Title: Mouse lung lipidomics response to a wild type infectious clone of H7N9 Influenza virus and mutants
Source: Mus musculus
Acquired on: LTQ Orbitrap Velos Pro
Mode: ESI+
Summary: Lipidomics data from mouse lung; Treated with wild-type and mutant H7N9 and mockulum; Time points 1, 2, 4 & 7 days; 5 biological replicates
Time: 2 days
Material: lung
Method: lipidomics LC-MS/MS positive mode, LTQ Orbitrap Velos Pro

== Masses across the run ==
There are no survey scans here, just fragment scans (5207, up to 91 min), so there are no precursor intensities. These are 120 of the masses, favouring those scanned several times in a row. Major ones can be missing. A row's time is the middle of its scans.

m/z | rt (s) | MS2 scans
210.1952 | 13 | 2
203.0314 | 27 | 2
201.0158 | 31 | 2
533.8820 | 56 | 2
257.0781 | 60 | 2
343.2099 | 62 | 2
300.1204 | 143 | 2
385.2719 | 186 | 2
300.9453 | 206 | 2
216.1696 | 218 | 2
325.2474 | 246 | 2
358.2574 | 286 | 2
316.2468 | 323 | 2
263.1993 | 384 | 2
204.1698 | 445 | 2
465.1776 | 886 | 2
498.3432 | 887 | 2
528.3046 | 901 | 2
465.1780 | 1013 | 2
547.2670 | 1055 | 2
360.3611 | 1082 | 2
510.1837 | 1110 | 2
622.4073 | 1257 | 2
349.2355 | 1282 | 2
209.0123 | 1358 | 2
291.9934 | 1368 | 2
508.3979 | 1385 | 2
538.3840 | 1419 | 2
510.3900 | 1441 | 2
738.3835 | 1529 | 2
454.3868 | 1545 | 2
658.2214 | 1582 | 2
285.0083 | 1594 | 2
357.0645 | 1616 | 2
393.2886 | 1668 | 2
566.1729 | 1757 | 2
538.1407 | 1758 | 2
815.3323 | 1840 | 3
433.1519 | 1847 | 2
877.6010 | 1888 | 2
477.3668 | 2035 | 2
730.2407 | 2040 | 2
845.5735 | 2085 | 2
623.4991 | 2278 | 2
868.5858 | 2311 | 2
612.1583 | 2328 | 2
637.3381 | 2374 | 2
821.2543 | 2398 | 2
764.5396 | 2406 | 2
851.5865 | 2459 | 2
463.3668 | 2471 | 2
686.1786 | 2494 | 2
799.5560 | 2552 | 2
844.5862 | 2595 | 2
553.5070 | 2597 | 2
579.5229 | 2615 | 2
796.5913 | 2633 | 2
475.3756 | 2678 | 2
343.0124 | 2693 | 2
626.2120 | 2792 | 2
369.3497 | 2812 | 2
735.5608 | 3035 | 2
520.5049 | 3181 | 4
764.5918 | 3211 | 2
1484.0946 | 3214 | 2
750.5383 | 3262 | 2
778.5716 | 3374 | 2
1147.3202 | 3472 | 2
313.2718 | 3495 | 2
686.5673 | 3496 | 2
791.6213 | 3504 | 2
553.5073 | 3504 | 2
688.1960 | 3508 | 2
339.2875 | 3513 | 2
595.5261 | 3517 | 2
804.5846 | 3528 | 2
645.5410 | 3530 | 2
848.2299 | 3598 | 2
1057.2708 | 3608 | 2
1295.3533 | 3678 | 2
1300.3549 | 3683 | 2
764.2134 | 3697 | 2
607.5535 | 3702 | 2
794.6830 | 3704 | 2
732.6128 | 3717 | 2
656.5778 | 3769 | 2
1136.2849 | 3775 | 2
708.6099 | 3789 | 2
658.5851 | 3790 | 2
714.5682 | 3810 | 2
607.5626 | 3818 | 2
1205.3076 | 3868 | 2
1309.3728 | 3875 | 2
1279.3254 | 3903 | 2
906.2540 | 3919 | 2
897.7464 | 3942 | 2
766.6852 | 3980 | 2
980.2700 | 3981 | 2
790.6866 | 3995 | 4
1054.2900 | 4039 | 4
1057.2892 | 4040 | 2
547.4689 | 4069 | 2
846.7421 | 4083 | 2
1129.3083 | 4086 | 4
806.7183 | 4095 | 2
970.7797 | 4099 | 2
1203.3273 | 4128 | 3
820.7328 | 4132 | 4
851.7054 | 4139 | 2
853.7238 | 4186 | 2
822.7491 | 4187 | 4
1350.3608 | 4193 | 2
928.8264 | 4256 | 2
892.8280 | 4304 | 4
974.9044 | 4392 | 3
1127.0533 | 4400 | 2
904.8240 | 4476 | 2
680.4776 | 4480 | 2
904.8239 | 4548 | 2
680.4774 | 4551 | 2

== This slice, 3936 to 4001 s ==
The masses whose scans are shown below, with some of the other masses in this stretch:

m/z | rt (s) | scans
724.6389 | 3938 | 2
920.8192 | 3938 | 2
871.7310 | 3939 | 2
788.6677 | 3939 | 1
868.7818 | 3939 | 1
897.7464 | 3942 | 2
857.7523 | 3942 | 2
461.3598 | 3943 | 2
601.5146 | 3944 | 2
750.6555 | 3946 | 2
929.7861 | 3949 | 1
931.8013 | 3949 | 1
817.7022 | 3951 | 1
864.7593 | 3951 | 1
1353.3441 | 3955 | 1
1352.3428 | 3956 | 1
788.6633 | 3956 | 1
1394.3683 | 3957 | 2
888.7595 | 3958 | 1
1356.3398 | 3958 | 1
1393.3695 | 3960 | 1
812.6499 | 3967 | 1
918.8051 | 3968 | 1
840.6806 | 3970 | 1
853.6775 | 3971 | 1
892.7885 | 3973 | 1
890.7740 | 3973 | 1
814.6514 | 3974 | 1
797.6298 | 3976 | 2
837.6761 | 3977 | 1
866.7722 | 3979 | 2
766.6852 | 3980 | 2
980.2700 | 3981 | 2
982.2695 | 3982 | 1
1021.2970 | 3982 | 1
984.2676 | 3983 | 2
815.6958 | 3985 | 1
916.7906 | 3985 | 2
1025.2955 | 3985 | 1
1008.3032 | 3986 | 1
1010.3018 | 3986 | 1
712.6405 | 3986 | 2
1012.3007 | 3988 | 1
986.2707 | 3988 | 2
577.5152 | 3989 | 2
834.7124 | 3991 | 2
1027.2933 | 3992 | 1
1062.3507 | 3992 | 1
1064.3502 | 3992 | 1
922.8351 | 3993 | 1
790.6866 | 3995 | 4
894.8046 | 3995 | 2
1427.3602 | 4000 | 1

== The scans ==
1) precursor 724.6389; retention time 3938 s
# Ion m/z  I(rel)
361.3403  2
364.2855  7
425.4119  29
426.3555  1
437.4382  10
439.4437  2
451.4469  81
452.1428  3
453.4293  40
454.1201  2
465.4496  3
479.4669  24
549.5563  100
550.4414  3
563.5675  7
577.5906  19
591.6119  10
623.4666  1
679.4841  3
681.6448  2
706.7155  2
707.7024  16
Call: The ion is C44H86NO6+. Class: Glycerolipids. A better scan would help confirm this.
Assigned peaks: 577.5906 C39H77O2+; 549.5563 C37H73O2+; 453.4293 C29H57O3+; 451.4469 C30H59O2+

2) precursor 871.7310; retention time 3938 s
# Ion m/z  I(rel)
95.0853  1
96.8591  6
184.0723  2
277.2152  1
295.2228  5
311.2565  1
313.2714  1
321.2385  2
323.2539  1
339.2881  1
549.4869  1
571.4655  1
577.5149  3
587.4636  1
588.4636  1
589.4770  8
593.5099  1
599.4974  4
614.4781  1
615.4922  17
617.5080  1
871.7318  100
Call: Ion formula probably C53H100NaO7+.
Assigned peaks: 871.7318 C53H100NaO7+ (precursor); 615.4922 C37H68NaO5+; 599.4974 C37H68NaO4+; 571.4655 C35H64NaO4+; 549.4869 C35H65O4+; 339.2881 C21H39O3+; 323.2539 C18H36NaO3+; 321.2385 C18H34NaO3+; 313.2714 C19H37O3+; 311.2565 C19H35O3+; 295.2228 C16H32NaO3+; 277.2152 C18H29O2+; 95.0853 C7H11+

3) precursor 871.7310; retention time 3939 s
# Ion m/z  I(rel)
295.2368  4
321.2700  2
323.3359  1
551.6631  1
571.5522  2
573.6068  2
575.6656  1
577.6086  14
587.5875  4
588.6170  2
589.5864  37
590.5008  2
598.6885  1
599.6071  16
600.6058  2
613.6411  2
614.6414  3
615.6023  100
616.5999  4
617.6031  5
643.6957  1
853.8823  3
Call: Likely formula C53H100O7 ([M+Na]+, ion C53H100NaO7+). A better scan would help confirm this.

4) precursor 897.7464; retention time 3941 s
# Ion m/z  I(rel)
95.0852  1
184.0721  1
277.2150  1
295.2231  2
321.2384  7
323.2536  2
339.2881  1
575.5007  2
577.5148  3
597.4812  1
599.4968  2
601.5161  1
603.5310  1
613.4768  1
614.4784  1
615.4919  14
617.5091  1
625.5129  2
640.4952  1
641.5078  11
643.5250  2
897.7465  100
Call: Ion formula probably C55H102NaO7+.
Assigned peaks: 897.7465 C55H102NaO7+ (precursor); 641.5078 C39H70NaO5+; 625.5129 C39H70NaO4+; 615.4919 C37H68NaO5+; 613.4768 C37H66NaO5+; 599.4968 C37H68NaO4+; 597.4812 C37H66NaO4+; 339.2881 C21H39O3+; 323.2536 C18H36NaO3+; 321.2384 C18H34NaO3+; 295.2231 C16H32NaO3+; 277.2150 C18H29O2+; 95.0852 C7H11+

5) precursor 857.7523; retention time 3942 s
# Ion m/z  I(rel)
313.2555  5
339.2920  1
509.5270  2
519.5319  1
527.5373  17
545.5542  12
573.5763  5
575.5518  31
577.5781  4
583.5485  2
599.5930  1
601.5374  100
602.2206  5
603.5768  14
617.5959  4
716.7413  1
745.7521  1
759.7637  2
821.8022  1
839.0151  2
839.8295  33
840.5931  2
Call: Likely formula C55H100O6 ([M+H]+, ion C55H101O6+). A better scan would help confirm this.
Assigned peaks: 601.5374 C36H73O6+; 527.5373 C34H71O3+

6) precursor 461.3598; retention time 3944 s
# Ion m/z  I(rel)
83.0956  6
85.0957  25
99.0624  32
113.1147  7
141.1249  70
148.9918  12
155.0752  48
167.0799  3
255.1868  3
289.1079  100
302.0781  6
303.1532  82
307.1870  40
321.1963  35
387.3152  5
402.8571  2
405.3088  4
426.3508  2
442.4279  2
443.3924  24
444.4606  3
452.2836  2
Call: The ion is C29H49O4+. A better scan would help confirm this. Much of the strong signal is not assigned to this ion.

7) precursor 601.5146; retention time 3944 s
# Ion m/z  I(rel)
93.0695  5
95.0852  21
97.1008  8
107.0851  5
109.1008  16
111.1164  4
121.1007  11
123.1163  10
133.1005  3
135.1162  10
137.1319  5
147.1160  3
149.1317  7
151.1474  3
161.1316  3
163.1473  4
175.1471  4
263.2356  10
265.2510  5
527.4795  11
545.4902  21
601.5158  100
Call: Likely formula C39H70O5 ([M+H-H2O]+, ion C39H69O4+).
Assigned peaks: 601.5158 C39H69O4+ (precursor); 545.4902 C36H65O3+ (C3H4O lost); 527.4795 C36H63O2+ (C3H6O2 lost); 265.2510 C18H33O+; 263.2356 C18H31O+; 175.1471 C13H19+; 163.1473 C12H19+; 161.1316 C12H17+; 151.1474 C11H19+; 149.1317 C11H17+; 147.1160 C11H15+; 137.1319 C10H17+; 135.1162 C10H15+; 133.1005 C10H13+; 123.1163 C9H15+; 121.1007 C9H13+; 111.1164 C8H15+; 109.1008 C8H13+; 107.0851 C8H11+; 97.1008 C7H13+; 95.0852 C7H11+; 93.0695 C7H9+

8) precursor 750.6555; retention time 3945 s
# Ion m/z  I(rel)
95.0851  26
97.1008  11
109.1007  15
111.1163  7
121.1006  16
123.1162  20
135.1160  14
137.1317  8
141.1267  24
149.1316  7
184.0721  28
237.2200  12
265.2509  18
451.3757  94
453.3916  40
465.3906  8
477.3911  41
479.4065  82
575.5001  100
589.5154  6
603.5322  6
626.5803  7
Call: [M+NH4]+ of TG 43:2, C46H84O6 (rule-based lipid annotation). Only the total of carbons and double bonds is known.
Assigned peaks: 603.5322 C39H71O4+; 589.5154 C38H69O4+; 575.5001 C37H67O4+; 479.4065 C30H55O4+; 477.3911 C30H53O4+; 465.3906 C29H53O4+; 453.3916 C28H53O4+; 451.3757 C28H51O4+; 265.2509 C18H33O+; 237.2200 C16H29O+; 149.1316 C11H17+; 141.1267 C9H17O+; 137.1317 C10H17+; 135.1160 C10H15+; 123.1162 C9H15+; 121.1006 C9H13+; 111.1163 C8H15+; 109.1007 C8H13+; 97.1008 C7H13+; 95.0851 C7H11+

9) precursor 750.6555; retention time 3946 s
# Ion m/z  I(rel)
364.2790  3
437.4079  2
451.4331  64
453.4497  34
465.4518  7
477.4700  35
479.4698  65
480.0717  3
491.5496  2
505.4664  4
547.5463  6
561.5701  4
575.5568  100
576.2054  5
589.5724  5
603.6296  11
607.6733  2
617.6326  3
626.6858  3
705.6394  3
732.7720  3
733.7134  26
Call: The ion is C46H88NO6+. A better scan would help confirm this.

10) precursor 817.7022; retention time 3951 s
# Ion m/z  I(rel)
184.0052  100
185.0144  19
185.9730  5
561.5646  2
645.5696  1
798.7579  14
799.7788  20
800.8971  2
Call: Ion formula probably C47H96N2O6P+. The selected precursor is its M+2 isotope peak.

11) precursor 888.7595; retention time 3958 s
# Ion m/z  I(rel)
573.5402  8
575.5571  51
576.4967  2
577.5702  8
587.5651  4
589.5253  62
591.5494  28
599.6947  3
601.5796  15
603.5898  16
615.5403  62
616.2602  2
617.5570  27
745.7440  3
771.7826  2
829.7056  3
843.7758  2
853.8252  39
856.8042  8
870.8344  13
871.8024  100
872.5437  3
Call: Ion formula probably C53H103NNaO7+. This ion alone may not settle the call.
Assigned peaks: 601.5796 C40H75NO2+•; 573.5402 C35H73O5+

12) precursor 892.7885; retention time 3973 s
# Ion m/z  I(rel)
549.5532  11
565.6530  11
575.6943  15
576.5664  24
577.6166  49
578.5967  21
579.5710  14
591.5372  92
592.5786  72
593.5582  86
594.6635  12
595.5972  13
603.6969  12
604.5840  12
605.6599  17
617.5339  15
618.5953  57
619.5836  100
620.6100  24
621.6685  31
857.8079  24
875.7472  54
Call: Ion formula probably C55H106NO7+. This ion alone may not settle the call.

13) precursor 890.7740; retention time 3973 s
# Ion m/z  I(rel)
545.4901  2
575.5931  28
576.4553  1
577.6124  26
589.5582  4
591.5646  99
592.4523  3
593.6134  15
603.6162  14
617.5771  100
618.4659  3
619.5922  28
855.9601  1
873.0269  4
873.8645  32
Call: Ion formula probably C55H104NO7+. A better scan would help confirm this.

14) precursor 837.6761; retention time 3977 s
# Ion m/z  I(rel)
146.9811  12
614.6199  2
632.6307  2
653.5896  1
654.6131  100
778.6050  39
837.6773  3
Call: Likely the lipid SM 42:1;O2 (C47H95N2O6P, [M+Na]+).
Assigned peaks: 837.6773 C47H95N2NaO6P+ (precursor); 778.6050 C44H86NNaO6P+ (C3H9N lost); 146.9811 C2H5NaO4P+

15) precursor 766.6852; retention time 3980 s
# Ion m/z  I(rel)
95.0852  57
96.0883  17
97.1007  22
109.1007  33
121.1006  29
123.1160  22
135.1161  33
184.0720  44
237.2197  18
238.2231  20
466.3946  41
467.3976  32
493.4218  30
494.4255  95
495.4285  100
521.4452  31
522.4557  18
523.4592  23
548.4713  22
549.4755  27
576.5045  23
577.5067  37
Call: Low-mass fragments fit 135.1161 C10H15+, 123.1160 C9H15+, 121.1006 C9H13+, 109.1007 C8H13+, 97.1007 C7H13+, 95.0852 C7H11+.

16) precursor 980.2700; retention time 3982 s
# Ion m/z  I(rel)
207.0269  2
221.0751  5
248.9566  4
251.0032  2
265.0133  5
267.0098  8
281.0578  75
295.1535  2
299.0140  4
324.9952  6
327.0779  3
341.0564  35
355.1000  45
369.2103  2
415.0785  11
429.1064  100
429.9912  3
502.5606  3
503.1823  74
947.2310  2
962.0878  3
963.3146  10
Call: Likely siloxane background ion. A better scan would help confirm this.

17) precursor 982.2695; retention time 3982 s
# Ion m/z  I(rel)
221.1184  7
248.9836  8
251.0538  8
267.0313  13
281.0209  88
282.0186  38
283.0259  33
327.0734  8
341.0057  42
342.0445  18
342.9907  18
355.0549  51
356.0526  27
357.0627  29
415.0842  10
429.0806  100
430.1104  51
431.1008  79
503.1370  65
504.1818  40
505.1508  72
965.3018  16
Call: Likely siloxane background ion. A better scan would help confirm this.

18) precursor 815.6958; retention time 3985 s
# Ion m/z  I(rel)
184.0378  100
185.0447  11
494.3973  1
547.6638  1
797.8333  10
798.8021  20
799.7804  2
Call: Ion formula probably C47H96N2O6P+.

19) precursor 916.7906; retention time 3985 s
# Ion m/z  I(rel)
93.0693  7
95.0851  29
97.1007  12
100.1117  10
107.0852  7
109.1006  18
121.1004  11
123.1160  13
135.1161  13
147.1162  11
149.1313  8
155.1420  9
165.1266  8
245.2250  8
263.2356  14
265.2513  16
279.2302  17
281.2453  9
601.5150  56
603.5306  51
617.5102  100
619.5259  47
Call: The ion is C57H106NO7+. Class: Glycerolipids.
Assigned peaks: 619.5259 C39H71O5+; 617.5102 C39H69O5+; 603.5306 C39H71O4+; 601.5150 C39H69O4+; 281.2453 C18H33O2+; 279.2302 C18H31O2+; 265.2513 C18H33O+; 263.2356 C18H31O+; 245.2250 C18H29+; 165.1266 C11H17O+; 155.1420 C10H19O+; 149.1313 C11H17+; 147.1162 C11H15+; 135.1161 C10H15+; 123.1160 C9H15+; 121.1004 C9H13+; 109.1006 C8H13+; 107.0852 C8H11+; 97.1007 C7H13+; 95.0851 C7H11+; 93.0693 C7H9+

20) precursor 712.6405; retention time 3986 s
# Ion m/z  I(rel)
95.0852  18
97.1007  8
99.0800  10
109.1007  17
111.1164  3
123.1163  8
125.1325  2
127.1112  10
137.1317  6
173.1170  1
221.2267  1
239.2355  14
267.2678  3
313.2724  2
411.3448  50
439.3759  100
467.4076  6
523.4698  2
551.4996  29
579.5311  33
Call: triacylglycerol; TG 40:0; C43H82O6; [M+NH4]+. Sum composition; the individual chains are not resolved.
Assigned peaks: 579.5311 C37H71O4+; 551.4996 C35H67O4+; 467.4076 C29H55O4+; 439.3759 C27H51O4+; 411.3448 C25H47O4+; 239.2355 C16H31O+; 137.1317 C10H17+; 127.1112 C8H15O+; 123.1163 C9H15+; 109.1007 C8H13+; 99.0800 C6H11O+; 97.1007 C7H13+; 95.0852 C7H11+

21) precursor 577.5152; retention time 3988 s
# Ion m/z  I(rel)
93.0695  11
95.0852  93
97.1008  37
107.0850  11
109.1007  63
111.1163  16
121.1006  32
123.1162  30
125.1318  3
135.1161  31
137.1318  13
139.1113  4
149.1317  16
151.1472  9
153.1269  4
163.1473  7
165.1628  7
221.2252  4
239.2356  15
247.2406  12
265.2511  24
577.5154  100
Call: The ion is C37H69O4+. Class: Glycerolipids.
Assigned peaks: 577.5154 C37H69O4+ (precursor); 265.2511 C18H33O+; 247.2406 C18H31+; 239.2356 C16H31O+; 221.2252 C16H29+; 165.1628 C12H21+; 163.1473 C12H19+; 153.1269 C10H17O+; 151.1472 C11H19+; 149.1317 C11H17+; 139.1113 C9H15O+; 137.1318 C10H17+; 135.1161 C10H15+; 123.1162 C9H15+; 121.1006 C9H13+; 111.1163 C8H15+; 109.1007 C8H13+; 107.0850 C8H11+; 97.1008 C7H13+; 95.0852 C7H11+; 93.0695 C7H9+

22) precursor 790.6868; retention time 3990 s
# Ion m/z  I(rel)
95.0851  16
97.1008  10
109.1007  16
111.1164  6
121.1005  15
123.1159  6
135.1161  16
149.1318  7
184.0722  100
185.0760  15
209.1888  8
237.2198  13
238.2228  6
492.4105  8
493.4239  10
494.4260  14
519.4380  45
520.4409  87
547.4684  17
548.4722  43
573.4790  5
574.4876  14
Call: triacylglycerol; TG 46:3; C49H88O6; [M+NH4]+. Only the total of carbons and double bonds is known.
Assigned peaks: 547.4684 C35H63O4+; 519.4380 C33H59O4+; 493.4239 C31H57O4+; 237.2198 C16H29O+; 209.1888 C14H25O+; 149.1318 C11H17+; 135.1161 C10H15+; 123.1159 C9H15+; 121.1005 C9H13+; 111.1164 C8H15+; 109.1007 C8H13+; 97.1008 C7H13+; 95.0851 C7H11+

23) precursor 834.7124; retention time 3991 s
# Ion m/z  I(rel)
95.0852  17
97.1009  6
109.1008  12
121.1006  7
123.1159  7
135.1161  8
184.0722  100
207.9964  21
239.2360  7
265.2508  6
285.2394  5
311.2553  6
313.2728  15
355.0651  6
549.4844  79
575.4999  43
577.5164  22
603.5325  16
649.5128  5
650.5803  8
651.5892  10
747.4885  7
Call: Low-mass fragments fit 135.1161 C10H15+, 123.1159 C9H15+, 121.1006 C9H13+, 109.1008 C8H13+, 97.1009 C7H13+, 95.0852 C7H11+.

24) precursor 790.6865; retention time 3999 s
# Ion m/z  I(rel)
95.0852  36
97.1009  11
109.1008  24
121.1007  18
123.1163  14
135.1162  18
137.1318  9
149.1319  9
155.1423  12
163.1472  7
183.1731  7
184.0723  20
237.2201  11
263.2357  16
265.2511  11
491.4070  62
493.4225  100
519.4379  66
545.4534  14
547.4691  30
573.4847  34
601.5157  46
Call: Level 3: TG 46:3 | C49H88O6 | [M+NH4]+. Sum composition; the individual chains are not resolved.
Assigned peaks: 601.5157 C39H69O4+; 573.4847 C37H65O4+; 547.4691 C35H63O4+; 545.4534 C35H61O4+; 519.4379 C33H59O4+; 493.4225 C31H57O4+; 491.4070 C31H55O4+; 265.2511 C18H33O+; 263.2357 C18H31O+; 237.2201 C16H29O+; 183.1731 C12H23O+; 163.1472 C12H19+; 155.1423 C10H19O+; 149.1319 C11H17+; 137.1318 C10H17+; 135.1162 C10H15+; 123.1163 C9H15+; 121.1007 C9H13+; 109.1008 C8H13+; 97.1009 C7H13+; 95.0852 C7H11+

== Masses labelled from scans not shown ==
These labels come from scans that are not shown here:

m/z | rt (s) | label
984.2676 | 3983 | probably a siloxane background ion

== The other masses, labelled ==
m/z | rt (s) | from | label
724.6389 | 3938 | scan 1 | probably C44H86NO6+
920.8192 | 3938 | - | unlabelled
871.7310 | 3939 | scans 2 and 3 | probably C53H100O7 [M+Na]+
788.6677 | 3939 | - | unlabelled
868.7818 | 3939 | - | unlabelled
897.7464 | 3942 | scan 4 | tentatively C55H102NaO7+
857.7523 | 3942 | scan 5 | probably C55H100O6 [M+H]+
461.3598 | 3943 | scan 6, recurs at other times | probably C29H49O4+ (the spectrum may be mixed) (perhaps background, or a peak's tail)
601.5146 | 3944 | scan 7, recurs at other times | probably C39H70O5 [M+H-H2O]+ (perhaps background, or a peak's tail)
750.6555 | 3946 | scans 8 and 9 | TG 43:2, C46H84O6 [M+NH4]+
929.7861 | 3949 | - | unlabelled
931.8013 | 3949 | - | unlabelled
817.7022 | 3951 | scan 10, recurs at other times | perhaps an isotope peak of C47H96N2O6P+ (perhaps background, or a peak's tail)
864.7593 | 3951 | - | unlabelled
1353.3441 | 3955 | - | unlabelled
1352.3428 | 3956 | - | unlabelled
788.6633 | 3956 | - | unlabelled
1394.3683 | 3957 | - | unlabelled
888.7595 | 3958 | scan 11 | tentatively C53H103NNaO7+
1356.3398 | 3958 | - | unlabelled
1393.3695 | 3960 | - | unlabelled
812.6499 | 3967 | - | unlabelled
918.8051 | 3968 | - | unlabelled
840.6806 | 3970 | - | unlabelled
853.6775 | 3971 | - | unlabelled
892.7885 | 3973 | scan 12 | tentatively C55H106NO7+
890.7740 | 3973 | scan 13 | tentatively C55H104NO7+
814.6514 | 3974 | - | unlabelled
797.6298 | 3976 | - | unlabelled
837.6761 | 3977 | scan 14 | likely SM 42:1;O2, C47H95N2O6P [M+Na]+
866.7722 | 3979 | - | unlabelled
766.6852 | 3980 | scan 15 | unlabelled
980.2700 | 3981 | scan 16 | probably a siloxane background ion
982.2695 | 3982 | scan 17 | probably a siloxane background ion
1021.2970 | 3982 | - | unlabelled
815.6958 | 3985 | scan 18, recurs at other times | tentatively C47H96N2O6P+ (perhaps background, or a peak's tail)
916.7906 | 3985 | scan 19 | C57H106NO7+
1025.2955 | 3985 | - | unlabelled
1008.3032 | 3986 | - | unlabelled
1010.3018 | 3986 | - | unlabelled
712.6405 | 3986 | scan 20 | TG 40:0, C43H82O6 [M+NH4]+
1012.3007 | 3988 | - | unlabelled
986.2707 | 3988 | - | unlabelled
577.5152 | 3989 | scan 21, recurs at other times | C37H69O4+ (perhaps background, or a peak's tail)
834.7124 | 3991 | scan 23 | unlabelled
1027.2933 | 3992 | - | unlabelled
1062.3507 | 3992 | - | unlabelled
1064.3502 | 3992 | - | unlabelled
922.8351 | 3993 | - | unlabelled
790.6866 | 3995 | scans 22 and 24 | TG 46:3, C49H88O6 [M+NH4]+
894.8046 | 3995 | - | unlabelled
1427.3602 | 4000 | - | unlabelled